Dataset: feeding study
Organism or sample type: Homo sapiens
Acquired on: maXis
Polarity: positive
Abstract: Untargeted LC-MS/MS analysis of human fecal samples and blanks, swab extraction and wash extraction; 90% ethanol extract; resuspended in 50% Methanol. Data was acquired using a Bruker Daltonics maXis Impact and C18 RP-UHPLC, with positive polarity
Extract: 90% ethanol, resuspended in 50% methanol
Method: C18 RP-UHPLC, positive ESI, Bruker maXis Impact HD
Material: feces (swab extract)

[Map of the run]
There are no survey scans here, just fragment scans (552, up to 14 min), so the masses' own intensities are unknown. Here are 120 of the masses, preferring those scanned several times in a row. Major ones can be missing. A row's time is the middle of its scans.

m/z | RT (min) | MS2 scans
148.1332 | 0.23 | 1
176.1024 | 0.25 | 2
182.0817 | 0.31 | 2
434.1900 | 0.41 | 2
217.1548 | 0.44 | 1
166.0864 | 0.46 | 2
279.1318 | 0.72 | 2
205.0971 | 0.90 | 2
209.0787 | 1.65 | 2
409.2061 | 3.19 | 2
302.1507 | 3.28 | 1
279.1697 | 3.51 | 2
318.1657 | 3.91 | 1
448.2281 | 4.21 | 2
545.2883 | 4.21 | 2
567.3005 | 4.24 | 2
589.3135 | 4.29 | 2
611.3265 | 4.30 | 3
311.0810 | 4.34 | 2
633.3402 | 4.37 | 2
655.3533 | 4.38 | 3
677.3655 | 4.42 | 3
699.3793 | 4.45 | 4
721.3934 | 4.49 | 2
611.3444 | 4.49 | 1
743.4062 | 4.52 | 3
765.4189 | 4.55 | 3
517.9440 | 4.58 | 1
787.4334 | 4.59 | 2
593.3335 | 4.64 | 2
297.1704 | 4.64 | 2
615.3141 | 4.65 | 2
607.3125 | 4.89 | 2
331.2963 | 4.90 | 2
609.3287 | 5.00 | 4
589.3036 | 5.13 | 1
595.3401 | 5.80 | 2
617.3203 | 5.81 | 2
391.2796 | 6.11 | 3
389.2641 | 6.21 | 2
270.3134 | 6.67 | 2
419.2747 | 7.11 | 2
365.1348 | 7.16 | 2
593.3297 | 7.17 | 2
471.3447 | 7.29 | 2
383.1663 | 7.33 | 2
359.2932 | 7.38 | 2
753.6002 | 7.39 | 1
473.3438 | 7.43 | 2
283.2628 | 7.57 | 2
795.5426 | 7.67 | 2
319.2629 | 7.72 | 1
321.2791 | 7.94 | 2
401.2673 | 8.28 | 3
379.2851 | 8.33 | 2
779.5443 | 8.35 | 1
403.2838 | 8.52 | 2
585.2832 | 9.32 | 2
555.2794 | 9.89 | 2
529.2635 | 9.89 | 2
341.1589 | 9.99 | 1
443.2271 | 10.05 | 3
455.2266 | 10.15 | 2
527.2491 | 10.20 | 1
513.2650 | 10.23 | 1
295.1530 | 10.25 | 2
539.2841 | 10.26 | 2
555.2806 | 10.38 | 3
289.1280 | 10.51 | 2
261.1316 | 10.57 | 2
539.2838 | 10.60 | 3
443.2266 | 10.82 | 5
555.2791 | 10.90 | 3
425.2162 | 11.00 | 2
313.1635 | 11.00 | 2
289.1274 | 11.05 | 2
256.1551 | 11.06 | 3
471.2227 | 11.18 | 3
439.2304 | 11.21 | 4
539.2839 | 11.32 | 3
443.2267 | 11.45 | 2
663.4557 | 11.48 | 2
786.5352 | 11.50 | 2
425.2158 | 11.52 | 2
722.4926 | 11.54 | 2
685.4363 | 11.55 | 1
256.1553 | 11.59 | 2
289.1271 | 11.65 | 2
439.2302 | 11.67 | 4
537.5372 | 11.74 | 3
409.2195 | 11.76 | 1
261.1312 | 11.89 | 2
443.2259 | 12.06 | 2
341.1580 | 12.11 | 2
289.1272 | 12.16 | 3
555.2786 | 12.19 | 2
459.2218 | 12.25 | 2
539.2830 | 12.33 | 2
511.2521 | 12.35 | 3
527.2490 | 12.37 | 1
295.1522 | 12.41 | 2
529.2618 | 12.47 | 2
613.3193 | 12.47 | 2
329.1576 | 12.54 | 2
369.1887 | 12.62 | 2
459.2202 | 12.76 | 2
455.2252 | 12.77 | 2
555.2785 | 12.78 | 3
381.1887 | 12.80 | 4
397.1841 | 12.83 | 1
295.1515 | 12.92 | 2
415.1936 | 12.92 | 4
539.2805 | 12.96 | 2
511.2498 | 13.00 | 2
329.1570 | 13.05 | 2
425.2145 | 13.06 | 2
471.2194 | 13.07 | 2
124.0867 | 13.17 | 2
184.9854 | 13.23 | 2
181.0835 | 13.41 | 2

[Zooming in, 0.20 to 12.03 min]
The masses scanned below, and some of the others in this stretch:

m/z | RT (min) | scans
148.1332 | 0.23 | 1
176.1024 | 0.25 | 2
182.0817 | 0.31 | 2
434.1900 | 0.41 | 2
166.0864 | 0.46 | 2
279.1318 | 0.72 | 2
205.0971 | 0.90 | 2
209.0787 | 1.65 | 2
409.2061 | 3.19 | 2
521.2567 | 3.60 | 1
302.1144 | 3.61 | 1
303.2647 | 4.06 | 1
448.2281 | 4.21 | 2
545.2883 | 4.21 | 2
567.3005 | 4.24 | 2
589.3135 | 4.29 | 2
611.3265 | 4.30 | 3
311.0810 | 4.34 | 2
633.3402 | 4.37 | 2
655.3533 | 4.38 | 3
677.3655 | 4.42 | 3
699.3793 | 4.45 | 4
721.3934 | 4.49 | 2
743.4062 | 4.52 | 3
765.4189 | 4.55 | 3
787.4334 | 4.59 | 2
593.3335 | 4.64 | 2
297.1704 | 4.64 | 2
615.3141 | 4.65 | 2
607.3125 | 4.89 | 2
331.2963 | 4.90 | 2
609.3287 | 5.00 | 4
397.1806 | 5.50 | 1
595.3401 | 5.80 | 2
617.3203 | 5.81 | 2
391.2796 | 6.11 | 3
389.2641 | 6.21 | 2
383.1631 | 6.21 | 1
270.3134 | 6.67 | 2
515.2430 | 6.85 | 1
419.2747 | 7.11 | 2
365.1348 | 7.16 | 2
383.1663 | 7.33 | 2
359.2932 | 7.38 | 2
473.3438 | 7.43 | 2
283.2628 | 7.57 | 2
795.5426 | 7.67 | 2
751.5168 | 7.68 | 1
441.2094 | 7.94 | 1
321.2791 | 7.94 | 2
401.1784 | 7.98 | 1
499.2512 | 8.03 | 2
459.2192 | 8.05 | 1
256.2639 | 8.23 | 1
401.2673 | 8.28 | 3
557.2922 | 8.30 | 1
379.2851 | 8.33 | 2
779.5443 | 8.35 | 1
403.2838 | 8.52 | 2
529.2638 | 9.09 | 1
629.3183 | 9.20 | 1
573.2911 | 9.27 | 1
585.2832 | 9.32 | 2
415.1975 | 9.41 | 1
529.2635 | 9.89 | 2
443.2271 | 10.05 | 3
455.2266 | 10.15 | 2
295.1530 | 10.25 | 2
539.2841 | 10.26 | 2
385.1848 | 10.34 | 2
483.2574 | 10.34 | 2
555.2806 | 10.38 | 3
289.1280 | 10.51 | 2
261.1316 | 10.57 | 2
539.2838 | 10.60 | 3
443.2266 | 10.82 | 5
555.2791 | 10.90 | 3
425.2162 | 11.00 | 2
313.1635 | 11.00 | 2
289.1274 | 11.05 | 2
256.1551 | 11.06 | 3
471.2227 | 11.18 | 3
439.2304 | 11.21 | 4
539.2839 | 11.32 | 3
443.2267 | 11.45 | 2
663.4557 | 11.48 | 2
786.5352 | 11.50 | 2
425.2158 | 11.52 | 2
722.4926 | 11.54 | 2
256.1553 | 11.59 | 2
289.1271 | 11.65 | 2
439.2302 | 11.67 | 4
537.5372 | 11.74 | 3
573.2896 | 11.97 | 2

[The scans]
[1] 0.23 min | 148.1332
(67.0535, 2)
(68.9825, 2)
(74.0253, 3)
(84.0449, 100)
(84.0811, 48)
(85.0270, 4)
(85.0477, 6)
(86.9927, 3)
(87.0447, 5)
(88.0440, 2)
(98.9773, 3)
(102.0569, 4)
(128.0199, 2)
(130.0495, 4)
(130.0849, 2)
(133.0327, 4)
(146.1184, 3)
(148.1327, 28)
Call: Ion formula probably C7H18NO2+. This spectrum alone may not be enough to confirm it. Some main peaks are unassigned, so the spectrum may be mixed.

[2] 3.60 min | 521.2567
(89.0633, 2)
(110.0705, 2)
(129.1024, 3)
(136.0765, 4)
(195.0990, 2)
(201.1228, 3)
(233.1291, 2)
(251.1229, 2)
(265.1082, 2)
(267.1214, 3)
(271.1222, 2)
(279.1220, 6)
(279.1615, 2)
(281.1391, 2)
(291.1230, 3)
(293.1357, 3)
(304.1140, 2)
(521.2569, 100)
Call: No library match. Formula: undetermined.

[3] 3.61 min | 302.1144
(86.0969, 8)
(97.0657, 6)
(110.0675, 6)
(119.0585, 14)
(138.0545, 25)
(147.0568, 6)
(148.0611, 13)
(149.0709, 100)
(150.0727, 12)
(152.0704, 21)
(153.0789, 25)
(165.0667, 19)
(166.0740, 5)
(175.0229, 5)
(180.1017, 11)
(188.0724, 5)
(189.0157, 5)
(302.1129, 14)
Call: [M+H]+ of C15H15N3O4; best candidate, uncertain: Cc1ncc(CO)c(C=NNc2ccc(C(=O)O)cc2)c1O.
Annotated peaks: 302.1129 precursor | 188.0724 C11H10NO2+ | 165.0667 C8H9N2O2+ | 152.0704 C8H10NO2+ | 149.0709 C8H9N2O+ | 148.0611 C5H10NO4+ | 147.0568 C8H7N2O+ | 138.0545 C7H8NO2+ | 97.0657 C6H9O+
Chance of each structure for C15H15N3O4 [M+H]+: Cc1ncc(CO)c(C=NNc2ccc(C(=O)O)cc2)c1O: 0.51 | Cc1ncc(CO)c(C=NN=Cc2ccc(O)c(O)c2)c1O: 0.06 | Cc1ncc(CO)c(C=NNC(=O)c2ccc(O)cc2)c1O: 0.04 | Cc1ncc(CO)c(C=NNc2cccc(C(=O)O)c2)c1O: 0.03 | not listed: 0.36

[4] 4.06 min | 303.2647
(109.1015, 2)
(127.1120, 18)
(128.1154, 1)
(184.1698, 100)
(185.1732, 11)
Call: [M]+ of C16H35N2O3; best candidate, uncertain: CCCCCCCC(=O)NCCC[N+](C)(C)CC(O)CO.
Annotated peaks: 184.1698 C11H22NO+ | 127.1120 C8H15O+
Chance of each structure for C16H35N2O3 [M]+: CCCCCCCC(=O)NCCC[N+](C)(C)CC(O)CO: 0.51 | not listed: 0.49

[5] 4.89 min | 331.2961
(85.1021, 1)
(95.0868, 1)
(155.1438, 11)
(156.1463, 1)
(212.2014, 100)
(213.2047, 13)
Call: [M]+ of C18H39N2O3; best candidate, uncertain: CCCCCCCCCC(=O)NCCC[N+](C)(C)CC(O)CO. Class: Fatty Acyls.
Annotated peaks: 212.2014 C13H26NO+ | 155.1438 C10H19O+
Chance of each structure for C18H39N2O3 [M]+: CCCCCCCCCC(=O)NCCC[N+](C)(C)CC(O)CO: 0.51 | not listed: 0.49

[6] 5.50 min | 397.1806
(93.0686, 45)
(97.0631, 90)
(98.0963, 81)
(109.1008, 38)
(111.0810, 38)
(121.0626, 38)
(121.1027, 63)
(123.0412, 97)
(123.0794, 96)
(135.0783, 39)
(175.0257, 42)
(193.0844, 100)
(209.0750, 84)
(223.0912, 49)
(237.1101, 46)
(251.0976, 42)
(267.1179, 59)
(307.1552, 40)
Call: Ion formula probably C18H30NaO8+. This spectrum alone may not be enough to confirm it.
Annotated peaks: 175.0257 C6H7O6+ | 135.0783 C7H12NaO+ | 121.1027 C9H13+ | 121.0626 C6H10NaO+ | 111.0810 C7H11O+ | 109.1008 C8H13+ | 97.0631 C4H10NaO+

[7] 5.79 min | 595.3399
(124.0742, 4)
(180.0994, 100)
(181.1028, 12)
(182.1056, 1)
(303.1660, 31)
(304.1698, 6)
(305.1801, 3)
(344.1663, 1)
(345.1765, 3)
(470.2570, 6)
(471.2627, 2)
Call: Ion formula probably C33H45N4O6+. The selected precursor is its M+2 isotope peak.

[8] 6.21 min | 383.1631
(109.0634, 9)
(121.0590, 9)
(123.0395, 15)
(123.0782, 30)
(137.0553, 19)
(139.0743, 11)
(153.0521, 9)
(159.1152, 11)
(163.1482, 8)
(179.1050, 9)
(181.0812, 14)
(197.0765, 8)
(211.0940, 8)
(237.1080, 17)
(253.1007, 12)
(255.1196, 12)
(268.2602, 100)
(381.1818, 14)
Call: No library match. Formula: undetermined.

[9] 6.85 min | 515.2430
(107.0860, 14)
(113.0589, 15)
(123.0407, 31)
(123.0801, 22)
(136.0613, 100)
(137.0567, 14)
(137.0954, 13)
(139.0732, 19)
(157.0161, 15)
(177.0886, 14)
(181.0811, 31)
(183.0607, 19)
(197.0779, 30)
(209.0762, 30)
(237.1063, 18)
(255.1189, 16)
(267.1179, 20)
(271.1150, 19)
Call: Ion formula probably C21H35N6O9+. This spectrum alone may not be enough to confirm it.
Annotated peaks: 183.0607 C4H11N2O6+ | 137.0954 C9H13O+ | 113.0589 C6H9O2+ | 107.0860 C8H11+

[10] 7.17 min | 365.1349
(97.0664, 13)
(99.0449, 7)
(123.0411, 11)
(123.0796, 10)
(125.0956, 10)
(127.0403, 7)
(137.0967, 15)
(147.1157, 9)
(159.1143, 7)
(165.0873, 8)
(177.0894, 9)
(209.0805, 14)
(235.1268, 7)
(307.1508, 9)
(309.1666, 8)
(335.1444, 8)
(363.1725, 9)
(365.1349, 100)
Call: Ion formula probably C20H22NaO5+. A better scan would help confirm this.
Annotated peaks: 365.1349 precursor | 165.0873 C8H14NaO2+ | 137.0967 C9H13O+ | 127.0403 C6H7O3+ | 125.0956 C8H13O+ | 99.0449 C5H7O2+ | 97.0664 C6H9O+

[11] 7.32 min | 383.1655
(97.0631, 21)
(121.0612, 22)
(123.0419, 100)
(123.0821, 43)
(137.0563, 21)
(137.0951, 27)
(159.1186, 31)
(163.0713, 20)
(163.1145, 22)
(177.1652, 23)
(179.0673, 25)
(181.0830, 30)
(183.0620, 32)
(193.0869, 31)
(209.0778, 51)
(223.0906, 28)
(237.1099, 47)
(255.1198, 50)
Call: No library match. Formula: undetermined.

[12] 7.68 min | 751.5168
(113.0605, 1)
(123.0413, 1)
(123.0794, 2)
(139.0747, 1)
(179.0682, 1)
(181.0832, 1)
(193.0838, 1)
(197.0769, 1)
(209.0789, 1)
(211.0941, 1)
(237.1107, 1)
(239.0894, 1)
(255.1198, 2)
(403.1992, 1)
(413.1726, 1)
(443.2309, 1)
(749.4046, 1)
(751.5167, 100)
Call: Ion formula probably C37H76NaO13+. Another ion of the same compound would help confirm this.
Annotated peaks: 751.5167 precursor | 403.1992 C19H31O9+ | 113.0605 C6H9O2+

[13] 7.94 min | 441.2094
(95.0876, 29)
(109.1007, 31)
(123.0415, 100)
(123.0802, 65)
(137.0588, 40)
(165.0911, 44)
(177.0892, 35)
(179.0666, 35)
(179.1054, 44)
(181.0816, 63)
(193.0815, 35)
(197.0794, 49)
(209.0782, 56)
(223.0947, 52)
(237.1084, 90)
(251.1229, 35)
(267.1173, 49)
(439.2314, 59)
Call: C20H34NaO9+; most likely C20H34O9 as [M+Na]+. No structure assigned. A better scan would help confirm this.
Annotated peaks: 177.0892 C9H14NaO2+ | 165.0911 C10H13O2+ | 109.1007 C8H13+

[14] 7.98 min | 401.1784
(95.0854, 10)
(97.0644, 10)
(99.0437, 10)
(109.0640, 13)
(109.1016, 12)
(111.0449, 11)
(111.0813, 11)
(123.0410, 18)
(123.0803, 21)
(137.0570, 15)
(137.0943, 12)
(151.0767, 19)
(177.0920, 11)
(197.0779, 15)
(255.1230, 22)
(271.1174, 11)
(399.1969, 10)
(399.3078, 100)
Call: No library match. Formula: undetermined. By mass alone: 109.1016 C8H13+.

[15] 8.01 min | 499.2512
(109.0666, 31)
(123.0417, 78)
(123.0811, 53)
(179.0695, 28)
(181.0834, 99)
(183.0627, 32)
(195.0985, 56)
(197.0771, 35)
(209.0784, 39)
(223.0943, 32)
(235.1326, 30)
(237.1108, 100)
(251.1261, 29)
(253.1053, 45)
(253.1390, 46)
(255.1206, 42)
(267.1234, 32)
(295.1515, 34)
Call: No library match. Tentative formulas, best first: C23H40NaO10+ 0.13. By mass alone: 109.0666 C7H9O+.

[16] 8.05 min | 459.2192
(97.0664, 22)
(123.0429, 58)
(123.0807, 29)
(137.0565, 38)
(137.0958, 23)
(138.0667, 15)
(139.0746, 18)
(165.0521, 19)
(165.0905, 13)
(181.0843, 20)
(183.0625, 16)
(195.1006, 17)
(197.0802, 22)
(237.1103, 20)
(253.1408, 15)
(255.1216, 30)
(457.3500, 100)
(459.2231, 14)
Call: Ion formula probably C20H36NaO10+. Another ion of the same compound would help confirm this.
Annotated peaks: 459.2231 precursor | 253.1408 C12H22NaO4+ | 183.0625 C7H12NaO4+ | 165.0521 C7H10NaO3+ | 137.0958 C9H13O+ | 97.0664 C6H9O+

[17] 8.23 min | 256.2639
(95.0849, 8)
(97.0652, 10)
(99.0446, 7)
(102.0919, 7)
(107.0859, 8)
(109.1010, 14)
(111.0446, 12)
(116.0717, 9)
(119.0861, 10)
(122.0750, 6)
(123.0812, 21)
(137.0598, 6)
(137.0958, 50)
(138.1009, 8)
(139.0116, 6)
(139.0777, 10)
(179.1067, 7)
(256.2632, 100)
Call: The ion is C16H34NO+. A better scan would help confirm this.

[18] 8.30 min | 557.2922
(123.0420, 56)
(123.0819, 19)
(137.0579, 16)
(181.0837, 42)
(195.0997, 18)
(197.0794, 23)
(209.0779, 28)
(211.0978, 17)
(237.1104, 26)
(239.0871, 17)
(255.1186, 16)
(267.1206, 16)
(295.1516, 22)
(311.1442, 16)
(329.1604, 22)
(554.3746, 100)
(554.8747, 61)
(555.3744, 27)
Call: Ion formula probably C24H41N6O9+. This spectrum alone may not be enough to confirm it.

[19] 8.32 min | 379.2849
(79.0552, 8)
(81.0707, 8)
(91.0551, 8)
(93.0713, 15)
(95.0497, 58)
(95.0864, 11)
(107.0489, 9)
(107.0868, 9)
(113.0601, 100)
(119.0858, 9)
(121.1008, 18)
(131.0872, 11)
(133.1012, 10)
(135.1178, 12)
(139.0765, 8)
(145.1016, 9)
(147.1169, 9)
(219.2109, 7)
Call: C23H39O4+; most likely C23H38O4 as [M+H]+. No structure assigned.
Annotated peaks: 219.2109 C16H27+ | 147.1169 C11H15+ | 145.1016 C11H13+ | 139.0765 C8H11O2+ | 135.1178 C10H15+ | 133.1012 C10H13+ | 131.0872 C10H11+ | 121.1008 C9H13+ | 119.0858 C9H11+ | 113.0601 C6H9O2+ | 107.0868 C8H11+ | 107.0489 C7H7O+ | 95.0864 C7H11+ | 95.0497 C6H7O+ | 93.0713 C7H9+ | 91.0551 C7H7+ | 81.0707 C6H9+ | 79.0552 C6H7+
Chance of each structure for C23H38O4 [M+H]+: Persenone A, CCCCCC=CCC=CCCCCCC=CC(=O)CC(O)COC(C)=O: 0.37 | not listed: 0.63

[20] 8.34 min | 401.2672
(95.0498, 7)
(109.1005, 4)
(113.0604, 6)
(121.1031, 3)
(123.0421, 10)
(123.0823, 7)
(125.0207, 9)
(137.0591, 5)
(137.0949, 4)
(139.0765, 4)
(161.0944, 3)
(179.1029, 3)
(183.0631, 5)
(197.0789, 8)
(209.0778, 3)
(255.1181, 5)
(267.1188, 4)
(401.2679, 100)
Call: Comes out with scan 19, and the two masses fit one molecule, C23H38O4, as [M+H]+ there and [M+Na]+ here. The ion is then C23H38NaO4+.
Annotated peaks: 401.2679 precursor | 183.0631 C7H12NaO4+ | 179.1029 C9H16NaO2+ | 161.0944 C9H14NaO+ | 139.0765 C8H11O2+ | 125.0207 C4H6NaO3+ | 113.0604 C6H9O2+ | 95.0498 C6H7O+

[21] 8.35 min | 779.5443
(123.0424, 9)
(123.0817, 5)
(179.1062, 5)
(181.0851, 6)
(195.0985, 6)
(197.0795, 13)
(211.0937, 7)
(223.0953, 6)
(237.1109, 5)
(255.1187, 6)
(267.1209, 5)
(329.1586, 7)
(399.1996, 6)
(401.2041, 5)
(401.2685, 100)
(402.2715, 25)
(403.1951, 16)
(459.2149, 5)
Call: Elutes with scan 19, and the two masses fit one molecule, C23H38O4, as [M+H]+ there and [2M+Na]+ here. That would make the ion C46H76NaO8+.
Annotated peaks: 403.1951 C26H27O4+ | 211.0937 C9H16NaO4+

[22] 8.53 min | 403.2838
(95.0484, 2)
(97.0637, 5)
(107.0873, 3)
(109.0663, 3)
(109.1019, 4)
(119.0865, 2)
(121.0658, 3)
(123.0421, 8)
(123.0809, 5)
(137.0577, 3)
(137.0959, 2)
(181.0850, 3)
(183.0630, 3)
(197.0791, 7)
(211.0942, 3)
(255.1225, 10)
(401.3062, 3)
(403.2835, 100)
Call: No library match. Formula: undetermined. By mass alone: 109.1019 C8H13+, 109.0663 C7H9O+, 107.0873 C8H11+.

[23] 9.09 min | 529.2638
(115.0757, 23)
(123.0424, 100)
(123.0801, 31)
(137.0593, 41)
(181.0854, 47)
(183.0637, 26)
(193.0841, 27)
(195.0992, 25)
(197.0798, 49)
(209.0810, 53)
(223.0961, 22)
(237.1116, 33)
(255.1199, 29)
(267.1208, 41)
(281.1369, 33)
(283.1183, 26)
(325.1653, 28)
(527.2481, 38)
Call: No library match. Tentative formulas, best first: C24H42NaO11+ 0.09.

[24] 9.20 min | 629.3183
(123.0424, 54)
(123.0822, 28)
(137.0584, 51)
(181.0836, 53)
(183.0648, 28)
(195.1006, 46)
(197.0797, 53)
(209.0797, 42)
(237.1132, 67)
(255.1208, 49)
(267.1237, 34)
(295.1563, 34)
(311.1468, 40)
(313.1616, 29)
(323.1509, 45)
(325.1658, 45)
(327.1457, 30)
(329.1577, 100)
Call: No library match. Formula: undetermined.

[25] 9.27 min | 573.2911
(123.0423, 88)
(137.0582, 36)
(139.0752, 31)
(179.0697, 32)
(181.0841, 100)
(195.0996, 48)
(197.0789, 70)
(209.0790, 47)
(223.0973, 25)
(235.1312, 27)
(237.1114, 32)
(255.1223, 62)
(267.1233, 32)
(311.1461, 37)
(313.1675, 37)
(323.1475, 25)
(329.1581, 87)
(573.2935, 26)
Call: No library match. Formula: undetermined.

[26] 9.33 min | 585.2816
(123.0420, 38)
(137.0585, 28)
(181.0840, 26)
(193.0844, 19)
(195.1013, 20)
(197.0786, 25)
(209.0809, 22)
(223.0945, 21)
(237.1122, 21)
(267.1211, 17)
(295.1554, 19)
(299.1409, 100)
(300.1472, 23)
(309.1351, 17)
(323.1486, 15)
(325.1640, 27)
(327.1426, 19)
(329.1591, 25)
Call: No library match. Tentative formulas, best first: C34H42NaO7+ 0.09.

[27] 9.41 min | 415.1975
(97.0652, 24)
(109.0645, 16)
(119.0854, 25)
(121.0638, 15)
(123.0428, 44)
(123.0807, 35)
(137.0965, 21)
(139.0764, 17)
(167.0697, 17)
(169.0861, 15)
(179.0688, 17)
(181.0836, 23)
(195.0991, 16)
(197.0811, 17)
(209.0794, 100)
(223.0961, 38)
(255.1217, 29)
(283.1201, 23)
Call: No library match. Tentative formulas, best first: C21H27N4O5+ 0.09.

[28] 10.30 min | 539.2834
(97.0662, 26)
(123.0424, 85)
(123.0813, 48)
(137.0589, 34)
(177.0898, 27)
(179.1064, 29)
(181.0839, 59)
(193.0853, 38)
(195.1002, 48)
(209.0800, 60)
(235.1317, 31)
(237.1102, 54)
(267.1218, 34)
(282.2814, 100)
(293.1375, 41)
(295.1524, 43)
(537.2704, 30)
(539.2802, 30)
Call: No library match. Formula: undetermined. By mass alone: 97.0662 C6H9O+.

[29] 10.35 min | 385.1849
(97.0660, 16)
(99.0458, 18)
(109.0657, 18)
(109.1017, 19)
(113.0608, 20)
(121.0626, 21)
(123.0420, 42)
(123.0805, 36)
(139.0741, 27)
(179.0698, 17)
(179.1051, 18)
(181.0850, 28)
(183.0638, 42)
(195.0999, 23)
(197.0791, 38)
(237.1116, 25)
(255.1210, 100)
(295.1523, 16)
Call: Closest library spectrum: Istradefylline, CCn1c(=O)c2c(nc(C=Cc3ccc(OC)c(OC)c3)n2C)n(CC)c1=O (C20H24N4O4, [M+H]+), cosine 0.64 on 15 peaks; too weak to name it. Formula: undetermined. By mass alone: 109.1017 C8H13+, 99.0458 C5H7O2+.

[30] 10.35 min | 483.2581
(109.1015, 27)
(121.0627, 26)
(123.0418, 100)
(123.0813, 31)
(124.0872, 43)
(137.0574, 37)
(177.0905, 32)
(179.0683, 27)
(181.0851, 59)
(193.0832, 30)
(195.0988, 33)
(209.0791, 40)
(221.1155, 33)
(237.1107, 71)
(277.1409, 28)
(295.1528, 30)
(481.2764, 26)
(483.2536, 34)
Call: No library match. Tentative formulas, best first: C23H40NaO9+ 0.09.

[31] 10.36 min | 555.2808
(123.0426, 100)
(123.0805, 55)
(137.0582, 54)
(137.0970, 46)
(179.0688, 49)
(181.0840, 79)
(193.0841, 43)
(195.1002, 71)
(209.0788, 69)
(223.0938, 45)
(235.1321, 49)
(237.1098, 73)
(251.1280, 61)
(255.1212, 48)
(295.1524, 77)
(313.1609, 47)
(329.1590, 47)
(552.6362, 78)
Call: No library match. Formula: undetermined.

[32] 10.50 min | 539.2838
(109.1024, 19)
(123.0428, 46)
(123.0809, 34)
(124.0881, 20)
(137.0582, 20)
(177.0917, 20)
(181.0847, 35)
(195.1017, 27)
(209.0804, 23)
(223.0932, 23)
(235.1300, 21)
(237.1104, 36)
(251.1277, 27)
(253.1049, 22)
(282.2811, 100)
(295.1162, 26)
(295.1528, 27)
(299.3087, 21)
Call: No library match. Formula: undetermined. By mass alone: 109.1024 C8H13+.

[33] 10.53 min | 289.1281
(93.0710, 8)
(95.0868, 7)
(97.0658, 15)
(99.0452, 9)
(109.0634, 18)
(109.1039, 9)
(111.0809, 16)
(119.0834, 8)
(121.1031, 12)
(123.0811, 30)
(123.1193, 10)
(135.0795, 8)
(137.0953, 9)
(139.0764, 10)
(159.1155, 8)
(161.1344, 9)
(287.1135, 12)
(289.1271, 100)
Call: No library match. Tentative formulas, best first: C13H21O7+ 0.84. Top candidate: [M+H]+ of C13H20O7. Under C13H21O7+: peaks explained: 159.1155 C12H15+, 139.0764 C8H11O2+, 137.0953 C9H13O+, 135.0795 C9H11O+, 111.0809 C7H11O+, 109.0634 C7H9O+, 99.0452 C5H7O2+, 97.0658 C6H9O+, 95.0868 C7H11+, 93.0710 C7H9+. Precursor loses C6H12O6 to 109.0634.

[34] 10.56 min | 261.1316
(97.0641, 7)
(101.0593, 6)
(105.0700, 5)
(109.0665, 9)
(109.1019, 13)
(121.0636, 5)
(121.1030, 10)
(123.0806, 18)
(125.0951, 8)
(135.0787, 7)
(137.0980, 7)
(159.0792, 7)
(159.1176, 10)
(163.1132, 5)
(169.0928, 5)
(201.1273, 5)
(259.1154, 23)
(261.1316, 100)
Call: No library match. Tentative formulas, best first: C16H21OS+ 0.34; C12H21O6+ 0.18. By mass alone: 159.1176 C12H15+, 121.1030 C9H13+, 109.1019 C8H13+, 109.0665 C7H9O+.

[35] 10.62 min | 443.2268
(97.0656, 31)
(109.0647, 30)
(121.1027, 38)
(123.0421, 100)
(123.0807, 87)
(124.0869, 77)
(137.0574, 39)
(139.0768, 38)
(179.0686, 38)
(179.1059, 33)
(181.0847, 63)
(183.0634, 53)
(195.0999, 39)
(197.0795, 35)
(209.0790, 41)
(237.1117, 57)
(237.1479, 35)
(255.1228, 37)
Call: Ion formula probably C20H36NaO9+. A better scan would help confirm this.
Annotated peaks: 139.0768 C8H11O2+ | 121.1027 C9H13+ | 109.0647 C7H9O+ | 97.0656 C6H9O+

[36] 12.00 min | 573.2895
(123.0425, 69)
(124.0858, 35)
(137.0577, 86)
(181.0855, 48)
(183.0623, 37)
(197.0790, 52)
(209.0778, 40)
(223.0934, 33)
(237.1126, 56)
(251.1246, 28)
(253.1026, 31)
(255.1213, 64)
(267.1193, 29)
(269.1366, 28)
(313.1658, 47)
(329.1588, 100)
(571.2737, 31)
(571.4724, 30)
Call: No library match. Tentative formulas, best first: C26H46NaO12+ 0.10.

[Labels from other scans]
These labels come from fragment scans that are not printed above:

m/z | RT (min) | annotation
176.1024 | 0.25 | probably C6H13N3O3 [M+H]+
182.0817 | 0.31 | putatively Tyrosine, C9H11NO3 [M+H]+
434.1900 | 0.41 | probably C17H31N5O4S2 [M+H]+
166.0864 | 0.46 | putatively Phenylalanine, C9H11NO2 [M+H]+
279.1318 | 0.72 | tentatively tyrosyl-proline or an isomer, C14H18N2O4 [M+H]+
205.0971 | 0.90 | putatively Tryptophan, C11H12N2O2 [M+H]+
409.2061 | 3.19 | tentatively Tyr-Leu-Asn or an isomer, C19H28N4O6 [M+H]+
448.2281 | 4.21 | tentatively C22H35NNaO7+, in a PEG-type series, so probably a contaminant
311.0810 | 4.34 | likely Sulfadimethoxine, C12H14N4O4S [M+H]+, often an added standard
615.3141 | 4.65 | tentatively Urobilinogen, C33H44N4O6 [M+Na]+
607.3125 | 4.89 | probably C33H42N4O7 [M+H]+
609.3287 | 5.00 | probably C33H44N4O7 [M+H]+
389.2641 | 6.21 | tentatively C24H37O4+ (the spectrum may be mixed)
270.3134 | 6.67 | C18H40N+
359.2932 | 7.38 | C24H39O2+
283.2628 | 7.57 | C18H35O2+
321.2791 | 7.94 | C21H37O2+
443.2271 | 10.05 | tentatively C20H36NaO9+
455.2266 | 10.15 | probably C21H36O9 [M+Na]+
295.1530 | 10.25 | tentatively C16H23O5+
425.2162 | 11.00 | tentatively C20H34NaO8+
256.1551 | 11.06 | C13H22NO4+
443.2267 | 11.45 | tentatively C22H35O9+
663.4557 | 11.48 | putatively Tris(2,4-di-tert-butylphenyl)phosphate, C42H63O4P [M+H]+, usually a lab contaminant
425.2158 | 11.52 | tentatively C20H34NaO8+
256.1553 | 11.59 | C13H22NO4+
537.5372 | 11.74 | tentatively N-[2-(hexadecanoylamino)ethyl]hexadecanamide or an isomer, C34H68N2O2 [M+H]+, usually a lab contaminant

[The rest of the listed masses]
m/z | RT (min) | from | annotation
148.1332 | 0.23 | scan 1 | tentatively C7H18NO2+ (the spectrum may be mixed)
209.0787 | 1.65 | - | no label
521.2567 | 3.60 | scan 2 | no label
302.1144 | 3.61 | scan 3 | tentatively Cc1ncc(CO)c(C=NNc2ccc(C(=O)O)cc2)c1O, C15H15N3O4 [M+H]+
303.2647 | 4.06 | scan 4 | tentatively CCCCCCCC(=O)NCCC[N+](C)(C)CC(O)CO, C16H35N2O3 [M]+
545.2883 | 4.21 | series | likely an ethoxylated polymer, in a series with steps of C2H4O
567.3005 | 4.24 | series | likely an ethoxylated polymer, in a series with steps of C2H4O
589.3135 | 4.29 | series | likely an ethoxylated polymer, in a series with steps of C2H4O
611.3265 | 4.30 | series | likely an ethoxylated polymer, in a series with steps of C2H4O
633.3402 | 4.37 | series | likely an ethoxylated polymer, in a series with steps of C2H4O
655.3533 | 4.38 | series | likely an ethoxylated polymer, in a series with steps of C2H4O
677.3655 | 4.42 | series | likely an ethoxylated polymer, in a series with steps of C2H4O
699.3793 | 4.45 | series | likely an ethoxylated polymer, in a series with steps of C2H4O
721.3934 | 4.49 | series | likely an ethoxylated polymer, in a series with steps of C2H4O
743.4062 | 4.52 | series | likely an ethoxylated polymer, in a series with steps of C2H4O
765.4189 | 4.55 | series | likely an ethoxylated polymer, in a series with steps of C2H4O
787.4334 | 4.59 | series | likely an ethoxylated polymer, in a series with steps of C2H4O
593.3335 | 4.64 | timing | probably [M+H]+ of the molecule that gives 615.3141 (tentatively Urobilinogen)
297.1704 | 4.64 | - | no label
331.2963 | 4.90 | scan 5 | tentatively CCCCCCCCCC(=O)NCCC[N+](C)(C)CC(O)CO, C18H39N2O3 [M]+, usually a lab contaminant
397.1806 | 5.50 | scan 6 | tentatively C18H30NaO8+
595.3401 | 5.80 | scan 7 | perhaps an isotope peak of C33H45N4O6+
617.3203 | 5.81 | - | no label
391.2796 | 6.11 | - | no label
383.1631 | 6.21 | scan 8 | no label
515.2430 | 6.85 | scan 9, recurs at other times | tentatively C21H35N6O9+ (perhaps background, or a peak's tail)
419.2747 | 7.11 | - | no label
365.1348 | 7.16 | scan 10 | tentatively C20H22NaO5+
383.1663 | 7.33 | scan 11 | no label
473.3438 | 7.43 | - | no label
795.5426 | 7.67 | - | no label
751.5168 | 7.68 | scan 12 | tentatively C37H76NaO13+
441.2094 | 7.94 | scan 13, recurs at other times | probably C20H34O9 [M+Na]+ (perhaps background, or a peak's tail)
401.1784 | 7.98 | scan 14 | no label
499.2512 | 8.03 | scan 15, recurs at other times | no label (perhaps background, or a peak's tail)
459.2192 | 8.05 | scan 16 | tentatively C20H36NaO10+
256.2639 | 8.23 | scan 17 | probably C16H34NO+
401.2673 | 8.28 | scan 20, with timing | probably [M+Na]+ of the molecule that gives 379.2851 (C23H38O4)
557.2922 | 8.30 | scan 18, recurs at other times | tentatively C24H41N6O9+ (perhaps background, or a peak's tail)
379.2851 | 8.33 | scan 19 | probably C23H38O4 [M+H]+
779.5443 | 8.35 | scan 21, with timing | probably [2M+Na]+ of the molecule that gives 379.2851 (C23H38O4)
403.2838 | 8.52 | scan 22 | no label
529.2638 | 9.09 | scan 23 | no label
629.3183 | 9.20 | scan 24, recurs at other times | no label (perhaps background, or a peak's tail)
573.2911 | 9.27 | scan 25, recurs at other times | no label (perhaps background, or a peak's tail)
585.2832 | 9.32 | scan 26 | no label
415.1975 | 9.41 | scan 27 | no label
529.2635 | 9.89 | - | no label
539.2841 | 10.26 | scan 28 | no label
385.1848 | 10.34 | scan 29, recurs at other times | no label (perhaps background, or a peak's tail)
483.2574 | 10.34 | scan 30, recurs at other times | no label (perhaps background, or a peak's tail)
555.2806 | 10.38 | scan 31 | no label
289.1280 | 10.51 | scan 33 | no label
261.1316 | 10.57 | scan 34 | no label
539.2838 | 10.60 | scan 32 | no label
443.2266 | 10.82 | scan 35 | tentatively C20H36NaO9+
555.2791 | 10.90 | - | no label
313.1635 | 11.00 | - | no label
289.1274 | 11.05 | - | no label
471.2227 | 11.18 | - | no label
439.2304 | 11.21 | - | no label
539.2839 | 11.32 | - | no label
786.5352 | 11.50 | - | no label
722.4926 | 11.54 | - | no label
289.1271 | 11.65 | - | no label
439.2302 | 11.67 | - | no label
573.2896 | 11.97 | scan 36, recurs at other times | no label (perhaps background, or a peak's tail)

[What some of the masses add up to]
- At 4.65 min, 2 masses probably come from one molecule, tentatively Urobilinogen (C33H44N4O6): 615.3141 [M+Na]+ and 593.3335 [M+H]+.
- At 8.33 min, 3 masses probably come from one molecule, C23H38O4: 379.2851 [M+H]+, 401.2673 [M+Na]+ and 779.5443 [2M+Na]+.